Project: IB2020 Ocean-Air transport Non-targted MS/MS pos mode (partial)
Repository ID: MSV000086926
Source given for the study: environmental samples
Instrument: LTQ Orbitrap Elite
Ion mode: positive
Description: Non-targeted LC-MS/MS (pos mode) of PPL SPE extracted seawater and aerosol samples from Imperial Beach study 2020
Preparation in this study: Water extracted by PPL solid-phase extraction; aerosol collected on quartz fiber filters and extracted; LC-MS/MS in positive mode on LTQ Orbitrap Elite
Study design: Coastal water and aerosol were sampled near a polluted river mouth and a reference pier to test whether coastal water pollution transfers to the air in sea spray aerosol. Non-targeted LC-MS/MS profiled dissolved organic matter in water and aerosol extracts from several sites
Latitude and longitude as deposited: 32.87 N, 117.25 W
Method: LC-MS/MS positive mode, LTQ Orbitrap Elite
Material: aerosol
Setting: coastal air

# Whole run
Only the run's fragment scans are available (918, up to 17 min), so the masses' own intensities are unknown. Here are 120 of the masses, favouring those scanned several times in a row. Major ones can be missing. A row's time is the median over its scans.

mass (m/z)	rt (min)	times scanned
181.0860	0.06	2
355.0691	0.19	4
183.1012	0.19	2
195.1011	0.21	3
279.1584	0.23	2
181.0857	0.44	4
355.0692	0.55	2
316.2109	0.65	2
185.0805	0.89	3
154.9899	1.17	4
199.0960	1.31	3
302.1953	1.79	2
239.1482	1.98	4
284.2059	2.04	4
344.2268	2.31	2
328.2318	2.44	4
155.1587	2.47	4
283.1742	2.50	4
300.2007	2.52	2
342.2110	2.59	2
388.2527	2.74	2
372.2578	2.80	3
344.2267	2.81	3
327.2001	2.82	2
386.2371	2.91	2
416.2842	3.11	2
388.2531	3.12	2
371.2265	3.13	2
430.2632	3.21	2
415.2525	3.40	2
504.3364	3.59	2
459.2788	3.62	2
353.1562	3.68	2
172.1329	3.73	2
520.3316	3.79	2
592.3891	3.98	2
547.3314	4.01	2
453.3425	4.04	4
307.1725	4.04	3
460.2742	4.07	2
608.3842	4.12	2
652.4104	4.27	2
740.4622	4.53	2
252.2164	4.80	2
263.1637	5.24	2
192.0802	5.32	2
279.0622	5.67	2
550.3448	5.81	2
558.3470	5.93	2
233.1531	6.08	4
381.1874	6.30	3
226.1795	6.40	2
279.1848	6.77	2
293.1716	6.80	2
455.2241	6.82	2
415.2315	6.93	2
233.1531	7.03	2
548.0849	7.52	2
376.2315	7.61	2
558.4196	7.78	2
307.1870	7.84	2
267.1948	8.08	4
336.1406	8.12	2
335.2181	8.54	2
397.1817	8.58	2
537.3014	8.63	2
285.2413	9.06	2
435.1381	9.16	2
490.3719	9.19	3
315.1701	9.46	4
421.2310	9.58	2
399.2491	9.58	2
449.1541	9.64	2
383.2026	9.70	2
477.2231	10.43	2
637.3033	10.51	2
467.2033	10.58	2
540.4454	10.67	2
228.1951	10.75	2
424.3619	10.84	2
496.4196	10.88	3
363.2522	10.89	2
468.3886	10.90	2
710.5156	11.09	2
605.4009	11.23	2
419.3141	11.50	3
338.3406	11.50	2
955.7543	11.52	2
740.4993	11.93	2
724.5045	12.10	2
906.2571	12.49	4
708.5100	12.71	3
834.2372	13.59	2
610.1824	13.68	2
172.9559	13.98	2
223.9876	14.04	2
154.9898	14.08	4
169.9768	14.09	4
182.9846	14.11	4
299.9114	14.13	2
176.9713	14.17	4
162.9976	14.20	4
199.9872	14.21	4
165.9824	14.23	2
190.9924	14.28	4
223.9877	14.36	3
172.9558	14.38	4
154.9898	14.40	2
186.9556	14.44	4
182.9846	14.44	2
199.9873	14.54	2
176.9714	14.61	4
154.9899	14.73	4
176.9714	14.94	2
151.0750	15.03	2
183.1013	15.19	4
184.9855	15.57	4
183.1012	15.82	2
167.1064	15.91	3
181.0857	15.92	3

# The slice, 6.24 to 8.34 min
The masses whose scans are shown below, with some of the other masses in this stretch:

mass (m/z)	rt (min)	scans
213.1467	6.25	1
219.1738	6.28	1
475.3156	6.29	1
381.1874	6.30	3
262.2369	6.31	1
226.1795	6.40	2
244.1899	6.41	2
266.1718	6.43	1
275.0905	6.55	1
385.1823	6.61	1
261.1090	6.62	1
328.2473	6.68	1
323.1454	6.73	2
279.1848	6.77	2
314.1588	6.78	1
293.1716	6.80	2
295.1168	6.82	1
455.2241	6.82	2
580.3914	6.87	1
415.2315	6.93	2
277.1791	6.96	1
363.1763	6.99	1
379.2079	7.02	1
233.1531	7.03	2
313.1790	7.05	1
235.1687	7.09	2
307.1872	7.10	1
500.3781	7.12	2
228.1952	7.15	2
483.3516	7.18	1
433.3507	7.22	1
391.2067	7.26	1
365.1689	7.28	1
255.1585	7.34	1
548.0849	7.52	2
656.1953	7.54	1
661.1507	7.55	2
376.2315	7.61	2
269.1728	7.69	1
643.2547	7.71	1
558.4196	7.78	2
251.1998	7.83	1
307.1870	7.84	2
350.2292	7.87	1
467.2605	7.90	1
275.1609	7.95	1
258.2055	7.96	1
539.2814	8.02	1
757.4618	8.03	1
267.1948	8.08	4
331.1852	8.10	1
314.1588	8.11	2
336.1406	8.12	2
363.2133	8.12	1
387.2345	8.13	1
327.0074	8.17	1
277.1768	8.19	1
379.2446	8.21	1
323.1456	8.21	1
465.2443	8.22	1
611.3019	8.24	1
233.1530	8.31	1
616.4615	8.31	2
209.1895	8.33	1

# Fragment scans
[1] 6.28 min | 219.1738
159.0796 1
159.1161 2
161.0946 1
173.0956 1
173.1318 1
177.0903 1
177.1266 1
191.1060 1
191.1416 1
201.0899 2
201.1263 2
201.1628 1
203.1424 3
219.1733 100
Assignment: Ion formula C15H23O+; adduct and structure open.

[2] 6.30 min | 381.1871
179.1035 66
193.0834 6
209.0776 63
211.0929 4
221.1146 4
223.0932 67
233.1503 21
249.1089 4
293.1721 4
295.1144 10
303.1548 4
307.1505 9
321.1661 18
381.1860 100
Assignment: Likely formula C18H30O7 ([M+Na]+, ion C18H30NaO7+). Estimated probability 0.97.
Peak assignments: m/z 179.1035 C9H16NaO2+; m/z 193.0834 C9H14NaO3+; m/z 209.0776 C9H14NaO4+; m/z 211.0929 C9H16NaO4+; m/z 221.1146 C11H18NaO3+; m/z 223.0932 C10H16NaO4+; m/z 233.1503 C13H22NaO2+; m/z 249.1089 C12H18NaO4+; m/z 295.1144 C13H20NaO6+ loss of C5H10O; m/z 303.1548 C16H24NaO4+ loss of C2H6O3; m/z 307.1505 C15H24NaO5+ loss of C3H6O2; m/z 321.1661 C16H26NaO5+ loss of C2H4O2; m/z 381.1860 precursor

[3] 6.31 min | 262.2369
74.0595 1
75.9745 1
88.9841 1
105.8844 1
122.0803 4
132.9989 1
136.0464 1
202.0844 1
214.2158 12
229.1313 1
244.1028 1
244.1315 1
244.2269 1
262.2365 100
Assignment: Ranked ion formulas (unconfirmed): C14H32NO3+, score 0.89. If right, neutral C14H31NO3, [M+H]+. If C14H32NO3+: fragments: 244.2269 C14H30NO2+, 214.2158 C13H28NO+, 122.0803 C4H12NO3+, 74.0595 C3H8NO+. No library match.

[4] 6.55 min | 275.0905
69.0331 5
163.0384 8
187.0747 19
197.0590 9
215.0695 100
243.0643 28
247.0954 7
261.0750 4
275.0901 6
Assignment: Ion formula C15H15O5+; adduct and structure open. Estimated probability 1.00.
Peak assignments: m/z 69.0331 C4H5O+; m/z 163.0384 C9H7O3+; m/z 187.0747 C12H11O2+ loss of C3H4O3; m/z 197.0590 C13H9O2+ loss of C2H6O3; m/z 215.0695 C13H11O3+ loss of C2H4O2; m/z 243.0643 C14H11O4+ loss of CH4O; m/z 247.0954 C14H15O4+ loss of CO; m/z 261.0750 C14H13O5+ loss of CH2; m/z 275.0901 precursor

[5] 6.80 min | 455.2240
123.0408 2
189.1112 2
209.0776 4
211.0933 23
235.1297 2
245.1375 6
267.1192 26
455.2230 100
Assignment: Likely formula C21H36O9 ([M+Na]+, ion C21H36NaO9+). Estimated probability 0.97.
Peak assignments: m/z 123.0408 C5H8NaO2+; m/z 189.1112 C9H17O4+; m/z 209.0776 C9H14NaO4+; m/z 211.0933 C9H16NaO4+; m/z 235.1297 C12H20NaO3+; m/z 245.1375 C12H21O5+; m/z 267.1192 C12H20NaO5+; m/z 455.2230 precursor

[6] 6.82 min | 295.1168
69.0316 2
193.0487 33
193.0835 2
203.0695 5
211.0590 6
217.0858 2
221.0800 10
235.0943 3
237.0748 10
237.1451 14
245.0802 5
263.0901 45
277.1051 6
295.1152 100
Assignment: Ion formula C15H19O6+; adduct and structure open. Estimated probability 1.00.
Peak assignments: m/z 193.0487 C10H9O4+; m/z 203.0695 C12H11O3+ loss of C3H8O3; m/z 211.0590 C10H11O5+ loss of C5H8O; m/z 217.0858 C13H13O3+ loss of C2H6O3; m/z 221.0800 C12H13O4+ loss of C3H6O2; m/z 237.0748 C12H13O5+ loss of C3H6O; m/z 245.0802 C14H13O4+; m/z 263.0901 C14H15O5+ loss of CH4O; m/z 277.1051 C15H17O5+ loss of H2O; m/z 295.1152 precursor

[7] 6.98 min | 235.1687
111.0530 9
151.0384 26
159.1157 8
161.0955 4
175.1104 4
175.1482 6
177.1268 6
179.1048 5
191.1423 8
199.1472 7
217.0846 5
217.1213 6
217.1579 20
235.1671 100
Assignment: Likely formula C15H22O2 ([M+H]+, ion C15H23O2+). Estimated probability 0.71.
Peak assignments: m/z 159.1157 C12H15+ loss of C3H8O2; m/z 161.0955 C11H13O+ loss of C4H10O; m/z 175.1104 C12H15O+ loss of C3H8O; m/z 175.1482 C13H19+ loss of C2H4O2; m/z 177.1268 C12H17O+ loss of C3H6O; m/z 191.1423 C13H19O+ loss of C2H4O; m/z 199.1472 C15H19+ loss of 2 H2O; m/z 217.1579 C15H21O+ loss of H2O; m/z 235.1671 precursor
Chance of each structure for C15H22O2 [M+H]+: Valerenic acid, CC(=CC1CCC(C)C2CCC(C)=C12)C(=O)O (46%); CC1CCC2C(C(=O)O)=CC3CC(C)(C)CC132 (4%); none of these (50%)

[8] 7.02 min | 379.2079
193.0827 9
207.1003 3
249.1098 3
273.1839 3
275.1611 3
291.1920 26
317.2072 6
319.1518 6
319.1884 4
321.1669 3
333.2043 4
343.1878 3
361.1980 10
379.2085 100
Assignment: Likely formula C19H32O6 ([M+Na]+, ion C19H32NaO6+). Estimated probability 0.92.
Peak assignments: m/z 193.0827 C9H14NaO3+; m/z 207.1003 C12H15O3+; m/z 273.1839 C18H25O2+; m/z 275.1611 C15H24NaO3+; m/z 291.1920 C16H28NaO3+ loss of C3H4O3; m/z 317.2072 C18H30NaO3+ loss of CH2O3; m/z 319.1884 C19H27O4+; m/z 321.1669 C16H26NaO5+ loss of C3H6O; m/z 361.1980 C19H30NaO5+ loss of H2O; m/z 379.2085 precursor
Chance of each structure for C19H32O6 [M+Na]+: CC1CCCC2(C)OC2CCOC(=O)CC(O)C(C)C(=O)C(C)C1O (14%); CC1CCCC2OC2CCOC(=O)CC(O)C(C)(C)C(=O)C(C)C1O (9%); Octalactin A, CC(C)C(O)CC1OC1(C)C(=O)C(C)C1CCC(C)C(O)CC(=O)O1 (8%); CCC1OC(=O)CC(O)C(C)C(O)C(C)CC(C)C(=O)C=CC1(C)O (in silico) (3%); none of these (66%)

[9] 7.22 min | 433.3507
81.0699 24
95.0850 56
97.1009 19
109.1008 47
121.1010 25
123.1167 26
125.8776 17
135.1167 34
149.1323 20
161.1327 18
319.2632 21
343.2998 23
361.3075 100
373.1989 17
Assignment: Likely formula C24H48O6 ([M+H]+, ion C24H49O6+). Estimated probability 0.92.
Peak assignments: m/z 81.0699 C6H9+; m/z 95.0850 C7H11+; m/z 97.1009 C7H13+; m/z 109.1008 C8H13+; m/z 121.1010 C9H13+; m/z 123.1167 C9H15+; m/z 135.1167 C10H15+; m/z 149.1323 C11H17+; m/z 161.1327 C12H17+; m/z 361.3075 C24H41O2+
Chance of each structure for C24H48O6 [M+H]+: Tetrasclerol F, CCCCCCCCCC(O)C(O)CCC(O)C(O)CCCCCCCCC(=O)O (6%); CC(O)CC(O)CC(O)CCCCCCCCCCCCCCCC(O)CC(=O)O (in silico) (5%); none of these (89%)

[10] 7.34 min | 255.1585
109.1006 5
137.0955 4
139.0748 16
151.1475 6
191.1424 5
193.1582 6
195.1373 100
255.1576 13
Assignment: Ion formula C14H23O4+; adduct and structure open. Estimated probability 0.99.
Peak assignments: m/z 109.1006 C8H13+; m/z 137.0955 C9H13O+; m/z 139.0748 C8H11O2+; m/z 151.1475 C11H19+; m/z 191.1424 C13H19O+ loss of CH2O2 + H2O; m/z 193.1582 C13H21O+ loss of CH2O3; m/z 195.1373 C12H19O2+ loss of C2H4O2; m/z 255.1576 precursor

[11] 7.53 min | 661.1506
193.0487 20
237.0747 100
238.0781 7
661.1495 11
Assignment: Likely formula C32H30O14 ([M+Na]+, ion C32H30NaO14+). Estimated probability 0.84.
Peak assignments: m/z 193.0487 C10H9O4+; m/z 237.0747 C12H13O5+; m/z 661.1495 precursor
Chance of each structure for C32H30O14 [M+Na]+: O=C(OCCO)c1ccc(C(=O)OCCOC(=O)c2ccc(C(=O)OCCOC(=O)c3ccc(C(=O)OCCO)cc3)cc2)cc1 (46%); O=C(OCCO)c1cccc(C(=O)OCCOC(=O)c2ccc(C(=O)OCCOC(=O)c3cccc(C(=O)OCCO)c3)cc2)c1 (3%); none of these (51%)

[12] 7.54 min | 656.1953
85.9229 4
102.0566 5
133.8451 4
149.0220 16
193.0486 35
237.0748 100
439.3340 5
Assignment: Elutes with scan 11, and the two masses fit one molecule, C32H30O14, as [M+Na]+ there and [M+NH4]+ here. The ion is then C32H34NO14+.
Peak assignments: m/z 149.0220 C8H5O3+; m/z 193.0486 C10H9O4+; m/z 237.0748 C12H13O5+
Chance of each structure for C32H30O14 [M+NH4]+: O=C(OCCO)c1ccc(C(=O)OCCOC(=O)c2ccc(C(=O)OCCOC(=O)c3ccc(C(=O)OCCO)cc3)cc2)cc1 (24%); O=C(OCCO)c1ccccc1C(=O)OCCOC(=O)c1ccccc1C(=O)OCCOC(=O)c1ccccc1C(=O)OCCO (in silico) (5%); O=C(OCCO)c1cccc(C(=O)OCCOC(=O)c2ccc(C(=O)OCCOC(=O)c3cccc(C(=O)OCCO)c3)cc2)c1 (5%); none of these (66%)

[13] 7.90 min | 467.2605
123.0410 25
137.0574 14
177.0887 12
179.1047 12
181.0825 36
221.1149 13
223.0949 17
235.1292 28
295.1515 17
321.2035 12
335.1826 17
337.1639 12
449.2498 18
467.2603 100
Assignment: [M+H]+ of C21H34N6O6, probably Probimane, CC(CN1CC(=O)N(CN2CCOCC2)C(=O)C1)N1CC(=O)N(CN2CCOCC2)C(=O)C1. Estimated probability 0.82.
Peak assignments: m/z 177.0887 C9H11N3O+•; m/z 179.1047 C9H13N3O+•; m/z 181.0825 C6H9N6O+; m/z 221.1149 C11H15N3O2+•; m/z 223.0949 C12H15O4+; m/z 235.1292 C10H15N6O+; m/z 295.1515 C14H21N3O4+•; m/z 321.2035 C17H27N3O3+•; m/z 335.1826 C17H25N3O4+•; m/z 449.2498 C21H33N6O5+ loss of H2O; m/z 467.2603 precursor
Chance of each structure for C21H34N6O6 [M+H]+: Probimane, CC(CN1CC(=O)N(CN2CCOCC2)C(=O)C1)N1CC(=O)N(CN2CCOCC2)C(=O)C1 (82%); none of these (18%)

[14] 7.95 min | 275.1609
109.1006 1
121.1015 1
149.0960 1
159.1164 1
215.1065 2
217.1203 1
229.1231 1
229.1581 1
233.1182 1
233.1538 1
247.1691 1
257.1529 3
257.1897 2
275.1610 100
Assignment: Ion formula C15H24NaO3+; adduct and structure open. This ion alone may not settle the call.

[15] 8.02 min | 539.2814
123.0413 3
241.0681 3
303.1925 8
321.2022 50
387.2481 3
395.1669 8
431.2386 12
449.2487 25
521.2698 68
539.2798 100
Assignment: Likely formula C26H44O10 ([M+Na]+, ion C26H44NaO10+). Estimated probability 0.98.
Peak assignments: m/z 123.0413 C5H8NaO2+; m/z 241.0681 C9H14NaO6+; m/z 303.1925 C17H28NaO3+; m/z 321.2022 C17H30NaO4+; m/z 387.2481 C22H36NaO4+; m/z 395.1669 C18H28NaO8+; m/z 431.2386 C23H36NaO6+; m/z 449.2487 C23H38NaO7+ loss of C3H6O3; m/z 521.2698 C26H42NaO9+ loss of H2O; m/z 539.2798 precursor

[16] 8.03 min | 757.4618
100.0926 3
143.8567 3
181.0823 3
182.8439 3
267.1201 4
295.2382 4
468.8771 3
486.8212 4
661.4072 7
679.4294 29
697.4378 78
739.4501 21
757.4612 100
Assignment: Likely formula C42H64N2O10 ([M+H]+, ion C42H65N2O10+). Estimated probability 0.70.
Peak assignments: m/z 661.4072 C41H57O7+; m/z 679.4294 C40H59N2O7+ loss of C2H6O3; m/z 697.4378 C40H61N2O8+ loss of C2H4O2; m/z 739.4501 C42H63N2O9+ loss of H2O; m/z 757.4612 precursor
Chance of each structure for C42H64N2O10 [M+H]+: CNCCNCC1(O)C2OC(=O)C=C2C2C(CC3(O)C2(C)CCC2C3(O)CC3CC(C(C)C4CCCC4)CCC4C(O)CCC2(C=O)C34OC(C)=O)C1O (in silico) (5%); CNCCNCC1(O)C2OC(=O)C=C2C2C(CC3(OC(C)=O)C2(C)CCC2C3(O)CC3CC(C(C)C4CCCC4)CCC4C(O)CCC2(C=O)C34O)C1O (in silico) (3%); CNCCNCC1(O)C2OC(=O)C=C2C2C(CC3(O)C2(C)CCC2C3(O)CC3CC(C(C)C4CCCC4)CCC4C(OC(C)=O)CCC2(C=O)C34O)C1O (in silico) (3%); none of these (89%)

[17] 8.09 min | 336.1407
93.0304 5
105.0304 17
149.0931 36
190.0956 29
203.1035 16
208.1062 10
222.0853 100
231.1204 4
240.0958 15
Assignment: Ranked ion formulas (unconfirmed): C15H23NNaO6+, score 0.09. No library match.

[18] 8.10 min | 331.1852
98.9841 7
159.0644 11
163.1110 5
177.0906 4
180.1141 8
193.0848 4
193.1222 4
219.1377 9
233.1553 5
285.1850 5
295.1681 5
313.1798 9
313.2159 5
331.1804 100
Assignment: Fragments with one fitting formula: 163.1110 C11H15O+, 159.0644 C7H11O4+. No confident formula. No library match.

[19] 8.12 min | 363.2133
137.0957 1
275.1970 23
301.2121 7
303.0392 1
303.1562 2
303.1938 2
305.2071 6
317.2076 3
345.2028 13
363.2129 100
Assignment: Likely formula C19H32O5 ([M+Na]+, ion C19H32NaO5+). Estimated probability 0.77.
Peak assignments: m/z 137.0957 C9H13O+; m/z 275.1970 C16H28NaO2+ loss of C3H4O3; m/z 301.2121 C18H30NaO2+ loss of CH2O3; m/z 303.1562 C16H24NaO4+ loss of C3H8O; m/z 303.1938 C19H27O3+; m/z 305.2071 C17H30NaO3+ loss of C2H2O2; m/z 317.2076 C18H30NaO3+ loss of CH2O2; m/z 345.2028 C19H30NaO4+ loss of H2O; m/z 363.2129 precursor

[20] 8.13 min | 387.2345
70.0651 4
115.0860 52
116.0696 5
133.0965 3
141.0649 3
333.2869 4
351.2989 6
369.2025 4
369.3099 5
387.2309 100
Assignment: Fragments with one fitting formula: 141.0649 C6H9N2O2+, 133.0965 C5H13N2O2+, 116.0696 C5H10NO2+, 115.0860 C5H11N2O+, 70.0651 C4H8N+. No confident formula. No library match.

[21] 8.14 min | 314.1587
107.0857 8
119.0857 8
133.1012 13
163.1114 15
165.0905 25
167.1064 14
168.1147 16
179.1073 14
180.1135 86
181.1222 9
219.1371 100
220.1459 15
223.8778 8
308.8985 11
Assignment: Best ion formula, uncertain: C15H24NO6+. This spectrum alone may not be enough to confirm it. Estimated probability 0.63.
Peak assignments: m/z 107.0857 C8H11+; m/z 119.0857 C9H11+; m/z 133.1012 C10H13+; m/z 163.1114 C11H15O+; m/z 165.0905 C10H13O2+; m/z 167.1064 C10H15O2+; m/z 180.1135 C11H16O2+•; m/z 181.1222 C11H17O2+; m/z 219.1371 C14H19O2+ loss of CH5NO4

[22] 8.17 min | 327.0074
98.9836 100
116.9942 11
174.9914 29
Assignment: Best ion formula, uncertain: C9H19Cl3O4P+. Estimated probability 0.88. Class: Organic phosphoric acids and derivatives.

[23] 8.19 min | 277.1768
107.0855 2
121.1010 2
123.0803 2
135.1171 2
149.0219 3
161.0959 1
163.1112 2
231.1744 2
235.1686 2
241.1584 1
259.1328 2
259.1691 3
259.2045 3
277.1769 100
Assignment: Ion formula C15H26NaO3+; adduct and structure open. This ion alone may not settle the call.

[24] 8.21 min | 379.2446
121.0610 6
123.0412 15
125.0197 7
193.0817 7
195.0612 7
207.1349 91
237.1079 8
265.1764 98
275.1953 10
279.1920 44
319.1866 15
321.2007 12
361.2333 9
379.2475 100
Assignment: Ranked ion formulas (unconfirmed): C20H36NaO5+, score 0.11. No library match.

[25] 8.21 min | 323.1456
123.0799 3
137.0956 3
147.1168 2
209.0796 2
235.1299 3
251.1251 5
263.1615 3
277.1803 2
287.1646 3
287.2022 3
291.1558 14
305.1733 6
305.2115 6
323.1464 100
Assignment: Best ion formula, uncertain: C15H24NaO6+.

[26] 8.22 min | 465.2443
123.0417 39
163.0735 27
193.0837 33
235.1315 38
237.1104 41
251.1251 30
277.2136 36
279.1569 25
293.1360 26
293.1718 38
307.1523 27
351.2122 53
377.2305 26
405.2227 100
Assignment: Mass differences fit C2H4O2 to 405.2227. No confident formula. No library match.

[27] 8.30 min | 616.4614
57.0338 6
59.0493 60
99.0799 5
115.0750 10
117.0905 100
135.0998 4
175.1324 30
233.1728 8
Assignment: [M+NH4]+ of C30H62O11, probably PPG (10), CC(O)COC(C)COC(C)COC(C)COC(C)COC(C)COC(C)COC(C)COC(C)COC(C)CO. Estimated probability 0.80.
Peak assignments: m/z 57.0338 C3H5O+; m/z 59.0493 C3H7O+; m/z 99.0799 C6H11O+; m/z 115.0750 C6H11O2+; m/z 117.0905 C6H13O2+; m/z 175.1324 C9H19O3+
Chance of each structure for C30H62O11 [M+NH4]+: PPG (10), CC(O)COC(C)COC(C)COC(C)COC(C)COC(C)COC(C)COC(C)COC(C)COC(C)CO (80%); CC(O)COC(C)COC(C)COC(C)COC(C)COCC(C)OCC(C)OCC(C)OCC(C)OCC(C)O (6%); none of these (14%)

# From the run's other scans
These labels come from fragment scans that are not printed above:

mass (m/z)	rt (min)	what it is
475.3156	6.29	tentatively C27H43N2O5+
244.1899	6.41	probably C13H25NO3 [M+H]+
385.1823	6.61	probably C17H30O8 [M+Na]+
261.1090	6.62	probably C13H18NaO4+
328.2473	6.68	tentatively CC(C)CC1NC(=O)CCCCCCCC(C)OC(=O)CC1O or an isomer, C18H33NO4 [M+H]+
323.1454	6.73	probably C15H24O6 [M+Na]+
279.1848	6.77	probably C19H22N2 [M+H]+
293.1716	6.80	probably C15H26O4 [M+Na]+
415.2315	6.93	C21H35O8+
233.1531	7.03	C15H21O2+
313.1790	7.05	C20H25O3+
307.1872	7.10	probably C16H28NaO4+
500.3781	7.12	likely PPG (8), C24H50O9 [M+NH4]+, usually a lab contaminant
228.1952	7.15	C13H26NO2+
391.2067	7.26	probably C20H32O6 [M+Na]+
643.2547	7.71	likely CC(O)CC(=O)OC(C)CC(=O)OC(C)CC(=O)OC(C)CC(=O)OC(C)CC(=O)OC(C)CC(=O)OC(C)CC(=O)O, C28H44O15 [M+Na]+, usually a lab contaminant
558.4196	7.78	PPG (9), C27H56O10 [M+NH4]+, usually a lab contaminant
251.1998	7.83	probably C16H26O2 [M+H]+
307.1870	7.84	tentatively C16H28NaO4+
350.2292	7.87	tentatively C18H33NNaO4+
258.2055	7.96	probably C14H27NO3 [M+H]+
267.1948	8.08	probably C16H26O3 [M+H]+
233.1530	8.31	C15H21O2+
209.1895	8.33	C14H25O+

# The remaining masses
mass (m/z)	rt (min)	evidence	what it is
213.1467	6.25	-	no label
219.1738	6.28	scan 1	probably C15H23O+
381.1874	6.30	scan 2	probably C18H30O7 [M+Na]+
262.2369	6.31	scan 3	no label
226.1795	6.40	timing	probably [M+H-H2O]+ of the molecule that gives 244.1899 (C13H25NO3)
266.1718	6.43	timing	probably [M+Na]+ of the molecule that gives 244.1899 (C13H25NO3)
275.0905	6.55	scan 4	C15H15O5+
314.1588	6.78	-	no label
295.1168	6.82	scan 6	C15H19O6+
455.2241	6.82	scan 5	probably C21H36O9 [M+Na]+
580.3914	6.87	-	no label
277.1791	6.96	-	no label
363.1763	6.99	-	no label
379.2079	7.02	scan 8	probably C19H32O6 [M+Na]+
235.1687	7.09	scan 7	probably C15H22O2 [M+H]+
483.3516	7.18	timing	probably [M+H]+ of the molecule that gives 500.3781 (likely PPG (8)), usually a lab contaminant
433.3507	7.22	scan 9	probably C24H48O6 [M+H]+
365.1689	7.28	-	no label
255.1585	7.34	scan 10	C14H23O4+
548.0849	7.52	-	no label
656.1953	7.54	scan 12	probably C32H30O14 [M+NH4]+
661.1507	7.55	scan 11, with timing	probably [M+Na]+ of the molecule that gives 656.1953 (C32H30O14)
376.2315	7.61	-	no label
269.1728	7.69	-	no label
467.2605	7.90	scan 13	likely Probimane, C21H34N6O6 [M+H]+
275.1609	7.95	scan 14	probably C15H24NaO3+
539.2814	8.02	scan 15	probably C26H44O10 [M+Na]+
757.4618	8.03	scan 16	probably C42H64N2O10 [M+H]+
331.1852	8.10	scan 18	no label
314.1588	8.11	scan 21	tentatively C15H24NO6+
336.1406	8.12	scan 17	no label
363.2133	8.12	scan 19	probably C19H32O5 [M+Na]+
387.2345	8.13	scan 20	no label
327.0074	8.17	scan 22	tentatively C9H19Cl3O4P+
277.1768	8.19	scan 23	probably C15H26NaO3+
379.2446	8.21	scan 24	no label
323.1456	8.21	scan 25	tentatively C15H24NaO6+
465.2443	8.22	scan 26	no label
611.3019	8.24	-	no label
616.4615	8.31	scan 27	likely PPG (10), C30H62O11 [M+NH4]+, usually a lab contaminant

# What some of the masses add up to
- At 6.41 min, 3 masses probably come from one molecule, C13H25NO3: 244.1899 [M+H]+, 266.1718 [M+Na]+ and 226.1795 [M+H-H2O]+.
- At 7.12 min, 2 masses probably come from one molecule, likely PPG (8) (C24H50O9), usually a lab contaminant: 500.3781 [M+NH4]+ and 483.3516 [M+H]+.
- At 7.54 min, 2 masses probably come from one molecule, C32H30O14: 656.1953 [M+NH4]+ and 661.1507 [M+Na]+.